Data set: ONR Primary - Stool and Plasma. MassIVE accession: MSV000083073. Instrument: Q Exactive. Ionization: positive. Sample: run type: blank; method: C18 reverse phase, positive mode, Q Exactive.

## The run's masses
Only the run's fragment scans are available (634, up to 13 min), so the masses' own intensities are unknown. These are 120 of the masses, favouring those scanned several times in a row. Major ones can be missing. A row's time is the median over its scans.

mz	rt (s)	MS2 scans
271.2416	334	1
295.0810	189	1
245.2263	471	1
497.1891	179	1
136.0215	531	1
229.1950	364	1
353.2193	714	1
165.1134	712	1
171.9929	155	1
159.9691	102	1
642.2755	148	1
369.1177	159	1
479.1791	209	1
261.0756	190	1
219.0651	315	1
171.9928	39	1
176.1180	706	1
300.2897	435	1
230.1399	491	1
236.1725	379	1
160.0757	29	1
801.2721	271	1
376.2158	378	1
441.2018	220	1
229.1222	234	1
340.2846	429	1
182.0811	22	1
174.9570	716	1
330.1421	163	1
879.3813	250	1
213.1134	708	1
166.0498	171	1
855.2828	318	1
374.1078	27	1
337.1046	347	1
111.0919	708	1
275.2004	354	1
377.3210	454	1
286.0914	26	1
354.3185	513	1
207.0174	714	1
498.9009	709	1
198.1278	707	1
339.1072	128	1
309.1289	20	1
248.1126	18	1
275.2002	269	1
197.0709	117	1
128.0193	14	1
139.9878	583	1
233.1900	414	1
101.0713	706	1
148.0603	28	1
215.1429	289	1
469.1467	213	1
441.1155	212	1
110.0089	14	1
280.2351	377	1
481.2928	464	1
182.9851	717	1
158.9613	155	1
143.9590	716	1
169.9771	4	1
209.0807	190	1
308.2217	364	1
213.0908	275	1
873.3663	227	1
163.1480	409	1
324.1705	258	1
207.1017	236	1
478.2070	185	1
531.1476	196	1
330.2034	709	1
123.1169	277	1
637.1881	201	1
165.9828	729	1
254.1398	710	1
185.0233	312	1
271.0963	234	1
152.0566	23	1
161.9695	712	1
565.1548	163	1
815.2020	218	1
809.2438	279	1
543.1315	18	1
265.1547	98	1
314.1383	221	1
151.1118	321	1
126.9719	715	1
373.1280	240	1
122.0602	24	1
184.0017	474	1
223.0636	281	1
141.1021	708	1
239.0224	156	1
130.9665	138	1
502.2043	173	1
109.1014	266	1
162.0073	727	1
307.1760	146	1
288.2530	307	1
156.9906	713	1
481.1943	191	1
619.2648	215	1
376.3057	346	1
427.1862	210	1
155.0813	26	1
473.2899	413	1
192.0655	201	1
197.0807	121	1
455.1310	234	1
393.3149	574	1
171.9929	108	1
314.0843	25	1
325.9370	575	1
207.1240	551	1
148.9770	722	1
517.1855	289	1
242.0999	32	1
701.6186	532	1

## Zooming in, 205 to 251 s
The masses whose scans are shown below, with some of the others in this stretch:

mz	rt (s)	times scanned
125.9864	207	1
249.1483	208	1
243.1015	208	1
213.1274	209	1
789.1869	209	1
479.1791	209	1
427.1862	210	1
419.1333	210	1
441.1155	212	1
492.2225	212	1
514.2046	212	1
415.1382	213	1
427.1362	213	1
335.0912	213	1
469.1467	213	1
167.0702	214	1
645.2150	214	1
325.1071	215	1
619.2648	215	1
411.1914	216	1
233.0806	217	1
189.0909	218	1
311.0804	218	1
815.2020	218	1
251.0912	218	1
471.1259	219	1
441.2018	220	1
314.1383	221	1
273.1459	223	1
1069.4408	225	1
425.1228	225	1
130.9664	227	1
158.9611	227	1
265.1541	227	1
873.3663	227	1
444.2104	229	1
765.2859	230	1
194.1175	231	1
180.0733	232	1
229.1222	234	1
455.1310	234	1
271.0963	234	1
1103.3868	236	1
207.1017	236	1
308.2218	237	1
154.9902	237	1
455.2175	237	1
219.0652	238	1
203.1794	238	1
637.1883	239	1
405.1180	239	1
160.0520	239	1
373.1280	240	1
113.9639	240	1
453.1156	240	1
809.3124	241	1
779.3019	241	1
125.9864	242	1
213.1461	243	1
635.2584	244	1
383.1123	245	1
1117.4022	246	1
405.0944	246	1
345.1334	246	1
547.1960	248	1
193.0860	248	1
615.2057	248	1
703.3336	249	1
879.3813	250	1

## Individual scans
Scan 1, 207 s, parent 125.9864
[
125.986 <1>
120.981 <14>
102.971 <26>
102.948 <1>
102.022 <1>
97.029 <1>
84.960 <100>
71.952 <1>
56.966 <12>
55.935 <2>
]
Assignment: Likely calcium adduct ion: CaC3H4NO2+. (p = 0.65)

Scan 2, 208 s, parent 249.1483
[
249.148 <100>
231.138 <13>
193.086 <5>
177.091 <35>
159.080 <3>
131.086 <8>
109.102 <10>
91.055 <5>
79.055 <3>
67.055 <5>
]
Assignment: The ion is C15H21O3+. (p = 1.00).
Fragment ions: 67.055 = C5H7+ | 79.055 = C6H7+ | 91.055 = C7H7+ | 109.102 = C8H13+ | 131.086 = C10H11+ | 159.080 = C11H11O+ (loss of C4H10O2) | 177.091 = C11H13O2+ (loss of C4H8O) | 193.086 = C11H13O3+ (loss of C4H8) | 231.138 = C15H19O2+ (loss of H2O) | 249.148 = C15H21O3+ precursor

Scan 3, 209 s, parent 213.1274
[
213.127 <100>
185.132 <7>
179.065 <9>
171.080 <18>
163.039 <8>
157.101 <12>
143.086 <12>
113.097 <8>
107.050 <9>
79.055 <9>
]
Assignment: The ion is C15H17O+. (p = 0.98).
Fragment ions: 79.055 = C6H7+ | 107.050 = C7H7O+ | 113.097 = C7H13O+ | 143.086 = C11H11+ (loss of C4H6O) | 157.101 = C12H13+ (loss of C3H4O) | 171.080 = C12H11O+ (loss of C3H6) | 185.132 = C14H17+ (loss of CO) | 213.127 = C15H17O+ precursor

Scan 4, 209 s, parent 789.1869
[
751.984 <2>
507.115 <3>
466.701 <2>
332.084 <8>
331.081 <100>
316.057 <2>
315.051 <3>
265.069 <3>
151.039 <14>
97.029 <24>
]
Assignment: C36H37O20+; most likely C36H36O20 as [M+H]+. No structure assigned. (p = 0.76).
Fragment ions: 97.029 = C5H5O2+ | 151.039 = C8H7O3+ | 331.081 = C17H15O7+

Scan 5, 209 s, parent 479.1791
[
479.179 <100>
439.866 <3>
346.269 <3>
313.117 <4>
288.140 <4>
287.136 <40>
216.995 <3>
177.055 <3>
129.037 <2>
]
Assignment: C24H28N2NaO7+; most likely C24H28N2O7 as [M+Na]+. No structure assigned. (p = 0.88).
Fragment ions: 177.055 = C10H9O3+ | 287.136 = C14H20N2NaO3+ | 313.117 = C15H18N2NaO4+ | 479.179 = C24H28N2NaO7+ precursor

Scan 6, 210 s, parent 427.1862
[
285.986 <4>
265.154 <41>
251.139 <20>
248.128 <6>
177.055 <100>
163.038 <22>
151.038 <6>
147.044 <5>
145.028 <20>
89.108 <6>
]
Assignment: C23H27N2O6+; most likely C23H26N2O6 as [M+H]+. No structure assigned. (p = 0.98). Class: Phenols.
Structure candidates for C23H26N2O6 [M+H]+, most likely first: 0.20 COc1cc(C=CC(=O)NCCCCNC(=O)C=Cc2ccc(O)c(O)c2)ccc1O (in silico) | 0.80 something else
Fragment ions: 89.108 = C4H13N2+ | 145.028 = C9H5O2+ | 147.044 = C9H7O2+ | 163.038 = C9H7O3+ | 177.055 = C10H9O3+ | 248.128 = C14H18NO3+ | 251.139 = C13H19N2O3+ | 265.154 = C14H21N2O3+

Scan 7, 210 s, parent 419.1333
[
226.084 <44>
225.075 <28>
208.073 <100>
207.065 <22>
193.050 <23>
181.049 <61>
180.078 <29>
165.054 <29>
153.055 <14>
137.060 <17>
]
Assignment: C21H23O9+; most likely C21H22O9 as [M+H]+. No structure assigned. (p = 0.98).
Structure candidates for C21H22O9 [M+H]+, most likely first: 0.15 COc1cc(C=CC(=O)O)ccc1OC(CO)C(=O)c1cc(OC)c(O)c(OC)c1 (in silico) | 0.85 something else
Fragment ions: 137.060 = C8H9O2+ | 153.055 = C8H9O3+ | 165.054 = C9H9O3+ | 180.078 = C10H12O3+• | 181.049 = C9H9O4+ | 193.050 = C10H9O4+ | 207.065 = C11H11O4+ | 208.073 = C11H12O4+• | 226.084 = C11H14O5+•

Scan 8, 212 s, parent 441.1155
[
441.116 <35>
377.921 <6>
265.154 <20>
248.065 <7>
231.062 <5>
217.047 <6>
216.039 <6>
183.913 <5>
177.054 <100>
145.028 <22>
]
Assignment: Appears at about the same time as scan 7, and the two masses fit one molecule, C21H22O9, as [M+H]+ there and [M+Na]+ here. The ion is then C21H22NaO9+.
Fragment ions: 145.028 = C9H5O2+ | 177.054 = C10H9O3+ | 217.047 = C10H10NaO4+ | 441.116 = C21H22NaO9+ precursor

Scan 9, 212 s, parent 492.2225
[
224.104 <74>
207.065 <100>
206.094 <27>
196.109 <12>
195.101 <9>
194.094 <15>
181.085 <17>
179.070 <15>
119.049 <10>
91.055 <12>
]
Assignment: C25H34NO9+; most likely C25H30O9 as [M+NH4]+. No structure assigned. (p = 0.98).
Structure candidates for C25H30O9 [M+NH4]+, most likely first: 0.19 COc1cc(C(OC(C)=O)C(C)Oc2c(OC)cc(C=CC=O)cc2OC)cc(OC)c1OC (in silico) | 0.81 something else
Fragment ions: 91.055 = C7H7+ | 119.049 = C8H7O+ | 179.070 = C10H11O3+ | 181.085 = C10H13O3+ | 194.094 = C11H14O3+• | 195.101 = C11H15O3+ | 196.109 = C11H16O3+• | 206.094 = C12H14O3+• | 207.065 = C11H11O4+ | 224.104 = C12H16O4+•

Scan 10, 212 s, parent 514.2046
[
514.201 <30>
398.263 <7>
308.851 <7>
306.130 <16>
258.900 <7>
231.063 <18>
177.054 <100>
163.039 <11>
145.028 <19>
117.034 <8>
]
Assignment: The ion is C25H33NNaO9+. This ion alone may not settle the call. (p = 0.97).
Fragment ions: 117.034 = C8H5O+ | 145.028 = C9H5O2+ | 163.039 = C9H7O3+ | 177.054 = C10H9O3+ | 231.063 = C11H12NaO4+ | 514.201 = C25H33NNaO9+ precursor

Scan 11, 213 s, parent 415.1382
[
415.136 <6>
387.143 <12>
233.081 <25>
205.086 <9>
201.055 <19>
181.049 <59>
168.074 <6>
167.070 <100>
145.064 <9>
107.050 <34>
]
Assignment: The ion is C22H23O8+. (p = 0.99).
Structure candidates, most likely first: 0.19 COc1cc(C=C(C=O)C(C=O)=Cc2cc(OC)c(O)c(OC)c2)cc(OC)c1O as [M+H]+ | 0.07 C=C(C(=O)c1cc(OC)c(O)c(OC)c1)C(CO)C(=O)c1cc(OC)c(O)c(OC)c1 as [M+H-H2O]+ | 0.04 COc1cc(C2OC(=O)C3C(c4cc(OC)c(O)c(OC)c4)OCC23)cc(OC)c1O as [M+H-H2O]+ (in silico) | 0.70 something else
Fragment ions: 107.050 = C7H7O+ | 145.064 = C10H9O+ | 167.070 = C9H11O3+ | 181.049 = C9H9O4+ | 201.055 = C12H9O3+ | 205.086 = C12H13O3+ | 233.081 = C13H13O4+ | 415.136 = C22H23O8+ precursor

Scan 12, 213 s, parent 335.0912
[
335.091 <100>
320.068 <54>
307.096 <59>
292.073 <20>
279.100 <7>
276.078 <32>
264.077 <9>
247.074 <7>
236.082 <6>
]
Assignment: The ion is C20H15O5+. (p = 1.00).
Fragment ions: 276.078 = C18H12O3+• | 292.073 = C18H12O4+• | 307.096 = C19H15O4+ (loss of CO) | 320.068 = C19H12O5+• | 335.091 = C20H15O5+ precursor

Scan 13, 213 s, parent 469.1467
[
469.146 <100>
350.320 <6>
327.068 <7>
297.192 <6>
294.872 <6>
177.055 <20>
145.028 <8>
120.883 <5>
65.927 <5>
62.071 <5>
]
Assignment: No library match. Ranked ion formulas (unconfirmed): C18H30O12P+, score 0.46.

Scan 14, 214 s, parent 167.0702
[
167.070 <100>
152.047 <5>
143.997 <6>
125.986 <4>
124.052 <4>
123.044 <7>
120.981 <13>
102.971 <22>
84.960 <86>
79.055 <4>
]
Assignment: The ion is C9H11O3+. This scan alone may not settle the call. Much of the strong signal is not assigned to this ion.

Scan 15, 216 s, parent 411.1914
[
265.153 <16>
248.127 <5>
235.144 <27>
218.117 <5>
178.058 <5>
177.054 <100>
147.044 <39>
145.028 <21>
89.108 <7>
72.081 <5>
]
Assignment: [M+H]+ of C23H26N2O5, probably COc1cc(C=CC(=O)NCCCCNC(=O)C=Cc2ccc(O)cc2)ccc1O. (p = 0.72). Class: Cinnamic acids and derivatives.
Structure candidates for C23H26N2O5 [M+H]+, most likely first: 0.72 COc1cc(C=CC(=O)NCCCCNC(=O)C=Cc2ccc(O)cc2)ccc1O | 0.04 Coumaroyl feruloylputrescine, COc1cc(C=CC(=O)N(CCCCN)C(=O)C=Cc2ccc(O)cc2)ccc1O | 0.24 something else
Fragment ions: 72.081 = C4H10N+ | 89.108 = C4H13N2+ | 145.028 = C9H5O2+ | 147.044 = C9H7O2+ coumaroyl acylium | 177.054 = C10H9O3+ feruloyl acylium | 235.144 = C13H19N2O2+

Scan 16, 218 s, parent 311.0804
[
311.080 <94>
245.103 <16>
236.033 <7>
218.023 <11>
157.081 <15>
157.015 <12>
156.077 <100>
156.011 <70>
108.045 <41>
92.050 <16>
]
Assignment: [M+H]+ of C12H14N4O4S, probably Sulfadimethoxine, COc1cc(NS(=O)(=O)c2ccc(N)cc2)nc(OC)n1. (p = 0.79).
Structure candidates for C12H14N4O4S [M+H]+, most likely first: 0.79 Sulfadimethoxine, COc1cc(NS(=O)(=O)c2ccc(N)cc2)nc(OC)n1 | 0.09 sulphamoprine, COc1cc(OC)nc(NS(=O)(=O)c2ccc(N)cc2)n1 | 0.05 Sulfadoxine, COc1ncnc(NS(=O)(=O)c2ccc(N)cc2)c1OC | 0.07 something else
Fragment ions: 92.050 = C6H6N+ | 108.045 = C6H6NO+ | 156.011 = C6H6NO2S+ | 156.077 = C6H10N3O2+ | 218.023 = C6H8N3O4S+ (loss of C6H7N) | 245.103 = C12H13N4O2+ (loss of H2O2S) | 311.080 = C12H15N4O4S+ precursor

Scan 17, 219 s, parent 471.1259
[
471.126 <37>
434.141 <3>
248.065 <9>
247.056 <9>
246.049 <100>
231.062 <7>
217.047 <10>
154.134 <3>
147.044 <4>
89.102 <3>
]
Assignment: C22H24NaO10+; most likely C22H24O10 as [M+Na]+. No structure assigned. (p = 0.87).
Fragment ions: 217.047 = C10H10NaO4+ | 246.049 = C11H11NaO5+• | 471.126 = C22H24NaO10+ precursor

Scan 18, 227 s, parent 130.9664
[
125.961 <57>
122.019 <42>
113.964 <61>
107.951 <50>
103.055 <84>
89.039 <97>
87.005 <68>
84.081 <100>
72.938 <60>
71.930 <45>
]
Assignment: Likely iron adduct ion: FeC2H5NO2+. (p = 0.97)

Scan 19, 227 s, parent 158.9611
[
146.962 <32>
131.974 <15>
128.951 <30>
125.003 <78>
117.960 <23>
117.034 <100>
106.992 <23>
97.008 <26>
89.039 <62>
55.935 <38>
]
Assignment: Reads as inorganic or metal-containing ion. This scan alone may not settle the call. (p = 0.78)

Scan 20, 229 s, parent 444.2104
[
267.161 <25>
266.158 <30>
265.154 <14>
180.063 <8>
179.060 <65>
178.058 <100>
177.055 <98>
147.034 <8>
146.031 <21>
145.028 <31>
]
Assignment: C21H31N3NaO6+; most likely C21H31N3O6 as [M+Na]+. No structure assigned. This ion alone may not settle the call. (p = 0.80).
Fragment ions: 145.028 = C9H5O2+ | 177.055 = C10H9O3+ | 178.058 = C6H9N3NaO2+ | 179.060 = C12H7N2+ | 267.161 = C16H22NNaO+•

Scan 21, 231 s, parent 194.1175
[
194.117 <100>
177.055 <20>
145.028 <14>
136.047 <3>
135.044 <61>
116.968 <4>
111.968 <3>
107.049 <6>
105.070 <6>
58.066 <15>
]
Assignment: Tentative composition C11H16NO2+. (p = 0.79).
Structure candidates for C11H16NO2 [M]+, most likely first: 0.16 (4-carboxyphenyl)methyl-trimethylazanium, C[N+](C)(C)Cc1ccc(C(=O)O)cc1 | 0.84 something else
Fragment ions: 58.066 = C3H8N+ | 105.070 = C8H9+ (loss of C3H7NO2) | 107.049 = C7H7O+ (loss of C4H9NO) | 135.044 = C8H7O2+ (loss of C3H9N) | 194.117 = C11H16NO2+ precursor

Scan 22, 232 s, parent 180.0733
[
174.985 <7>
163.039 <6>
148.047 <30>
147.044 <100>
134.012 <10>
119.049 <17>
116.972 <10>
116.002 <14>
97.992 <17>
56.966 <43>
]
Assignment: [M+H]+ of C10H10O3; best candidate, uncertain: Methyl 4-hydroxycinnamate, COC(=O)C=Cc1ccc(O)cc1. (p = 0.58) Class: Cinnamic acids and derivatives. What was isolated is the M+1 isotope of that ion.

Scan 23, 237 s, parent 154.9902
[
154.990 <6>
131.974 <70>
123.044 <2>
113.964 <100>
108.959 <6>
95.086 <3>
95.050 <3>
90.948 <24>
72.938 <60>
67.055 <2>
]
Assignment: Reads as inorganic or metal-containing ion. (p = 0.80)

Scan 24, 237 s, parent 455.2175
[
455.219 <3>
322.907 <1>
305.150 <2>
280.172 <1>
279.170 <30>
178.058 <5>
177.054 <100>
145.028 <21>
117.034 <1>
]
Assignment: Level 3: related to the [M+H]+ ion of Diferuloyl putrescine, COc1cc(C=CC(=O)NCCCCNC(=O)C=Cc2ccc(O)c(OC)c2)ccc1O, with +CH2 (+14.0157 Da). (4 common, 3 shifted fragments) So [M+H]+ of C25H30N2O6. Reads as one more CH2 (methylated form or homolog). The link is tentative.
Fragment ions: 117.034 = C8H5O+ | 145.028 = C9H5O2+ | 177.054 = C10H9O3+ | 279.170 = C15H23N2O3+ | 305.150 = C16H21N2O4+ | 455.219 = C25H31N2O6+ precursor

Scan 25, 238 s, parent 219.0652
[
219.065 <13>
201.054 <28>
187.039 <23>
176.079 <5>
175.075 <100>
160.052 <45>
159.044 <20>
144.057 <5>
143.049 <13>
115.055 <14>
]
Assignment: C12H11O4+; most likely C12H10O4 as [M+H]+. No structure assigned. (p = 0.97).
Fragment ions: 115.055 = C9H7+ | 143.049 = C10H7O+ (loss of C2H4O3) | 159.044 = C10H7O2+ (loss of C2H4O2) | 160.052 = C10H8O2+• | 175.075 = C11H11O2+ (loss of CO2) | 187.039 = C11H7O3+ (loss of CH4O) | 201.054 = C12H9O3+ (loss of H2O) | 219.065 = C12H11O4+ precursor

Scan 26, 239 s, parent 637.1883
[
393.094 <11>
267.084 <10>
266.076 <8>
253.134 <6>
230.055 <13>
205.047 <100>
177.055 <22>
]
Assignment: C31H34NaO13+; most likely C31H34O13 as [M+Na]+. No structure assigned. (p = 0.98).
Fragment ions: 177.055 = C10H9O3+ | 205.047 = C9H10NaO4+ | 230.055 = C11H11NaO4+• | 267.084 = C11H16NaO6+ | 393.094 = C20H18NaO7+

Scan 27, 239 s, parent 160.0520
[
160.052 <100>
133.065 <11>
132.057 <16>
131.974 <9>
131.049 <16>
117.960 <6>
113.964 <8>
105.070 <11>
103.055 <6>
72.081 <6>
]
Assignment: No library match. No confident formula. Losses from the precursor: CO to 132.057. Fragments with one fitting formula: 103.055 C8H7+.

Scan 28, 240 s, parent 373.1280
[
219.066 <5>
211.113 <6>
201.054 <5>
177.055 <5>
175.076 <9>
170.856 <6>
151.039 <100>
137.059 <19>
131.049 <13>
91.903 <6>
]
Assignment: C20H21O7+; most likely C20H20O7 as [M+H]+. No structure assigned. (p = 0.95).
Structure candidates for C20H20O7 [M+H]+, most likely first: 0.26 COc1cc(CC2C(=O)OCC2C(=O)c2ccc(O)c(OC)c2)ccc1O | 0.15 COc1cc(C2OC(=O)C3C(c4ccc(O)c(OC)c4)OCC23)ccc1O | 0.05 COc1cc(C2OC(c3ccc(O)c(OC)c3)C3C(=O)OCC23)ccc1O | 0.05 7-Oxomatairesinol, COc1cc(CC2COC(=O)C2C(=O)c2ccc(O)c(OC)c2)ccc1O | 0.49 something else
Fragment ions: 131.049 = C9H7O+ | 137.059 = C8H9O2+ | 151.039 = C8H7O3+ | 175.076 = C11H11O2+ | 177.055 = C10H9O3+ | 211.113 = C15H15O+ | 219.066 = C12H11O4+

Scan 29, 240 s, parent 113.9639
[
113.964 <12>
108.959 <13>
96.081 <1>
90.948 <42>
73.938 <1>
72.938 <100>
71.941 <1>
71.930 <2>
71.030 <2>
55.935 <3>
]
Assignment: Likely iron adduct ion: FeC2H4NO+. (p = 0.97)

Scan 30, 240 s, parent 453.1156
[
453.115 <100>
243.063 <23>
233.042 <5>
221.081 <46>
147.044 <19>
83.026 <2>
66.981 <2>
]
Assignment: C22H22NaO9+; most likely C22H22O9 as [M+Na]+. No structure assigned. (p = 0.98).
Fragment ions: 147.044 = C9H7O2+ | 221.081 = C12H13O4+ | 233.042 = C10H10NaO5+ | 243.063 = C12H12NaO4+ | 453.115 = C22H22NaO9+ precursor

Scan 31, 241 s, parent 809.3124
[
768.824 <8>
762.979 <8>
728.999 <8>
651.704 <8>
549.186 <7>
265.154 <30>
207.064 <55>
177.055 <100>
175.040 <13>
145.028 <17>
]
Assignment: Tentative composition C41H49N2O15+. (p = 0.85).
Fragment ions: 145.028 = C9H5O2+ | 175.040 = C10H7O3+ | 177.055 = C10H9O3+ | 265.154 = C14H21N2O3+ | 549.186 = C29H29N2O9+

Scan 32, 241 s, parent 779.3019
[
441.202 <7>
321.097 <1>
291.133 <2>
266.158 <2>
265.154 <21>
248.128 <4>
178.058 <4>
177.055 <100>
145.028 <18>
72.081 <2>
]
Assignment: C40H47N2O14+; most likely C40H46N2O14 as [M+H]+. No structure assigned. (p = 0.89). Class: Cinnamic acids and derivatives.
Fragment ions: 145.028 = C9H5O2+ | 177.055 = C10H9O3+ | 265.154 = C14H21N2O3+ | 441.202 = C24H29N2O6+

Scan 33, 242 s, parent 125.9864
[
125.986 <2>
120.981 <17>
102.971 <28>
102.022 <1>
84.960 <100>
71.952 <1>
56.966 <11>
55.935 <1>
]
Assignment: Likely calcium adduct ion: CaC3H4NO2+. (p = 0.65)

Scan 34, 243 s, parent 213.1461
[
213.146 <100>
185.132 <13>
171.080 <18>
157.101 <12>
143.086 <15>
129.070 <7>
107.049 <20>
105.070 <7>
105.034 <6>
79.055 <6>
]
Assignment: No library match. No confident formula.

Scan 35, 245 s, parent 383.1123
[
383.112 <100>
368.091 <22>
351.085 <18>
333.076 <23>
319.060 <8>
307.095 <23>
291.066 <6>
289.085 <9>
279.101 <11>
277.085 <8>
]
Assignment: The ion is C21H19O7+. (p = 1.00).
Fragment ions: 279.101 = C18H15O3+ | 289.085 = C19H13O3+ (loss of C2H6O4) | 291.066 = C18H11O4+ (loss of C3H8O3) | 319.060 = C19H11O5+ | 333.076 = C20H13O5+ | 383.112 = C21H19O7+ precursor

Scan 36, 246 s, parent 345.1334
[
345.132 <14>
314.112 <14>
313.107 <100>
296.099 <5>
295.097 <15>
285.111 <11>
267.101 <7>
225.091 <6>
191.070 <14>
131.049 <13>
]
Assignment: The ion is C19H21O6+. (p = 0.99).
Fragment ions: 131.049 = C9H7O+ | 191.070 = C11H11O3+ | 225.091 = C15H13O2+ | 267.101 = C17H15O3+ (loss of C2H6O3) | 295.097 = C18H15O4+ | 313.107 = C18H17O5+ (loss of CH4O) | 345.132 = C19H21O6+ precursor

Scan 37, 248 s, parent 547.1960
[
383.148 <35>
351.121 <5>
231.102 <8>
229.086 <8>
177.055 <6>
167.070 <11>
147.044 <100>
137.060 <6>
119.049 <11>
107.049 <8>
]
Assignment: C31H31O9+; most likely C31H30O9 as [M+H]+. No structure assigned. (p = 0.71).
Fragment ions: 107.049 = C7H7O+ | 119.049 = C8H7O+ | 137.060 = C8H9O2+ | 147.044 = C9H7O2+ | 167.070 = C9H11O3+ | 177.055 = C10H9O3+ | 229.086 = C14H13O3+ | 231.102 = C14H15O3+ | 383.148 = C22H23O6+

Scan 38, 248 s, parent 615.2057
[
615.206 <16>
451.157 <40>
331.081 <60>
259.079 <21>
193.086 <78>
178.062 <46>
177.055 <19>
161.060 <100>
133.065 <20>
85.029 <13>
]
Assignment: Tentative composition C31H35O13+. This ion alone may not settle the call. (p = 0.58).
Fragment ions: 85.029 = C4H5O2+ | 133.065 = C9H9O+ | 161.060 = C10H9O2+ | 177.055 = C10H9O3+ | 178.062 = C10H10O3+• | 193.086 = C11H13O3+ | 331.081 = C17H15O7+ | 615.206 = C31H35O13+ precursor

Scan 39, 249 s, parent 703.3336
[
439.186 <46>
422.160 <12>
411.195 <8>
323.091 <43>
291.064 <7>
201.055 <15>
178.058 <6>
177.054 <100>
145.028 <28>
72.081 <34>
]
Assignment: C38H47N4O9+; most likely C38H46N4O9 as [M+H]+. No structure assigned. (p = 0.95).
Fragment ions: 72.081 = C4H10N+ | 145.028 = C9H5O2+ | 177.054 = C10H9O3+ | 201.055 = C12H9O3+ | 411.195 = C28H27O3+ | 422.160 = C24H24NO6+ | 439.186 = C24H27N2O6+

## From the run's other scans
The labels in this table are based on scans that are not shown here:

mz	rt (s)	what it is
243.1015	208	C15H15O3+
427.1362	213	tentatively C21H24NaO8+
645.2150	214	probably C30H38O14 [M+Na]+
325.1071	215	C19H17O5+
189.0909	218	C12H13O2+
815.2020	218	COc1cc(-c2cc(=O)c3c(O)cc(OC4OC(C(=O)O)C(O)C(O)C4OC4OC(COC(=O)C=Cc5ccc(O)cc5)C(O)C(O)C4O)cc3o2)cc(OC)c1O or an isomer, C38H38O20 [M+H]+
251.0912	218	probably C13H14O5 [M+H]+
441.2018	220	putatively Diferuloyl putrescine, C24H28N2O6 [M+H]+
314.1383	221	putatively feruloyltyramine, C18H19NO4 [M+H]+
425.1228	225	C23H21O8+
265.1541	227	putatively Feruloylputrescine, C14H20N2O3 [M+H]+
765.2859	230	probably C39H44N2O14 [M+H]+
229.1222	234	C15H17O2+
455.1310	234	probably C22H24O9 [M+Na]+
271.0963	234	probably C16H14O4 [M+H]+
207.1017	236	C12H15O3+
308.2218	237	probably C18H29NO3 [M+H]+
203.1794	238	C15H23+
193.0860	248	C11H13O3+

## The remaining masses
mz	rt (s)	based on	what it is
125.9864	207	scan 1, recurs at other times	probably a calcium adduct ion (perhaps background, or a peak's tail)
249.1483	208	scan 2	C15H21O3+
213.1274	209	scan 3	C15H17O+
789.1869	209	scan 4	probably C36H36O20 [M+H]+
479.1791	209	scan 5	probably C24H28N2O7 [M+Na]+
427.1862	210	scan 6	probably C23H26N2O6 [M+H]+
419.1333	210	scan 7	probably C21H22O9 [M+H]+
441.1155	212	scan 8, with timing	probably [M+Na]+ of the molecule that gives 419.1333 (C21H22O9)
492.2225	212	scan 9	probably C25H30O9 [M+NH4]+
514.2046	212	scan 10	probably C25H33NNaO9+
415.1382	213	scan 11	C22H23O8+
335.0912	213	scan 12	C20H15O5+
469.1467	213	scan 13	unlabelled
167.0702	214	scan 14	probably C9H11O3+ (the spectrum may be mixed)
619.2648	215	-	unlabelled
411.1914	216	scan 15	likely COc1cc(C=CC(=O)NCCCCNC(=O)C=Cc2ccc(O)cc2)ccc1O, C23H26N2O5 [M+H]+
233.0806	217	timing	probably [M+H-H2O]+ of the molecule that gives 251.0912 (C13H14O5)
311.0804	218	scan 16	likely Sulfadimethoxine, C12H14N4O4S [M+H]+, often an added standard
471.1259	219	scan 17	probably C22H24O10 [M+Na]+
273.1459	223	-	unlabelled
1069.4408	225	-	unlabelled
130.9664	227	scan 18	probably an iron adduct ion
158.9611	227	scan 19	probably an inorganic or metal-containing ion
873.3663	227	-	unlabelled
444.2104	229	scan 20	probably C21H31N3O6 [M+Na]+
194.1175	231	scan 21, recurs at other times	tentatively C11H16NO2+ (perhaps background, or a peak's tail)
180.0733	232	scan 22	perhaps an isotope peak of C10H11O3+
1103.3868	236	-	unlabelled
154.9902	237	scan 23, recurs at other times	probably an inorganic or metal-containing ion (perhaps background, or a peak's tail)
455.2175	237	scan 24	probably C25H30N2O6 [M+H]+
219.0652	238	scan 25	probably C12H10O4 [M+H]+
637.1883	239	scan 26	probably C31H34O13 [M+Na]+
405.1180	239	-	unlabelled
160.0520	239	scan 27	unlabelled
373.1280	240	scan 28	probably C20H20O7 [M+H]+
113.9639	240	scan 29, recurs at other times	probably an iron adduct ion (perhaps background, or a peak's tail)
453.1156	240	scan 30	probably C22H22O9 [M+Na]+
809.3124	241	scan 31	tentatively C41H49N2O15+
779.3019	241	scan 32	probably C40H46N2O14 [M+H]+
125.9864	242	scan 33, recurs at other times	probably a calcium adduct ion (perhaps background, or a peak's tail)
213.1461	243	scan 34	unlabelled
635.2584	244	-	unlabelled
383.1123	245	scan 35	C21H19O7+
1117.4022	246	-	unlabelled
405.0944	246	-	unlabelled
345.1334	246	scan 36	C19H21O6+
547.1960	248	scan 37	probably C31H30O9 [M+H]+
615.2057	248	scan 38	tentatively C31H35O13+
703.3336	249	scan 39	probably C38H46N4O9 [M+H]+
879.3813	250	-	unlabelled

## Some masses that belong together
- At 210 s, 2 masses probably come from one molecule, C21H22O9: 419.1333 [M+H]+ and 441.1155 [M+Na]+.
- At 218 s, 2 masses probably come from one molecule, C13H14O5: 251.0912 [M+H]+ and 233.0806 [M+H-H2O]+.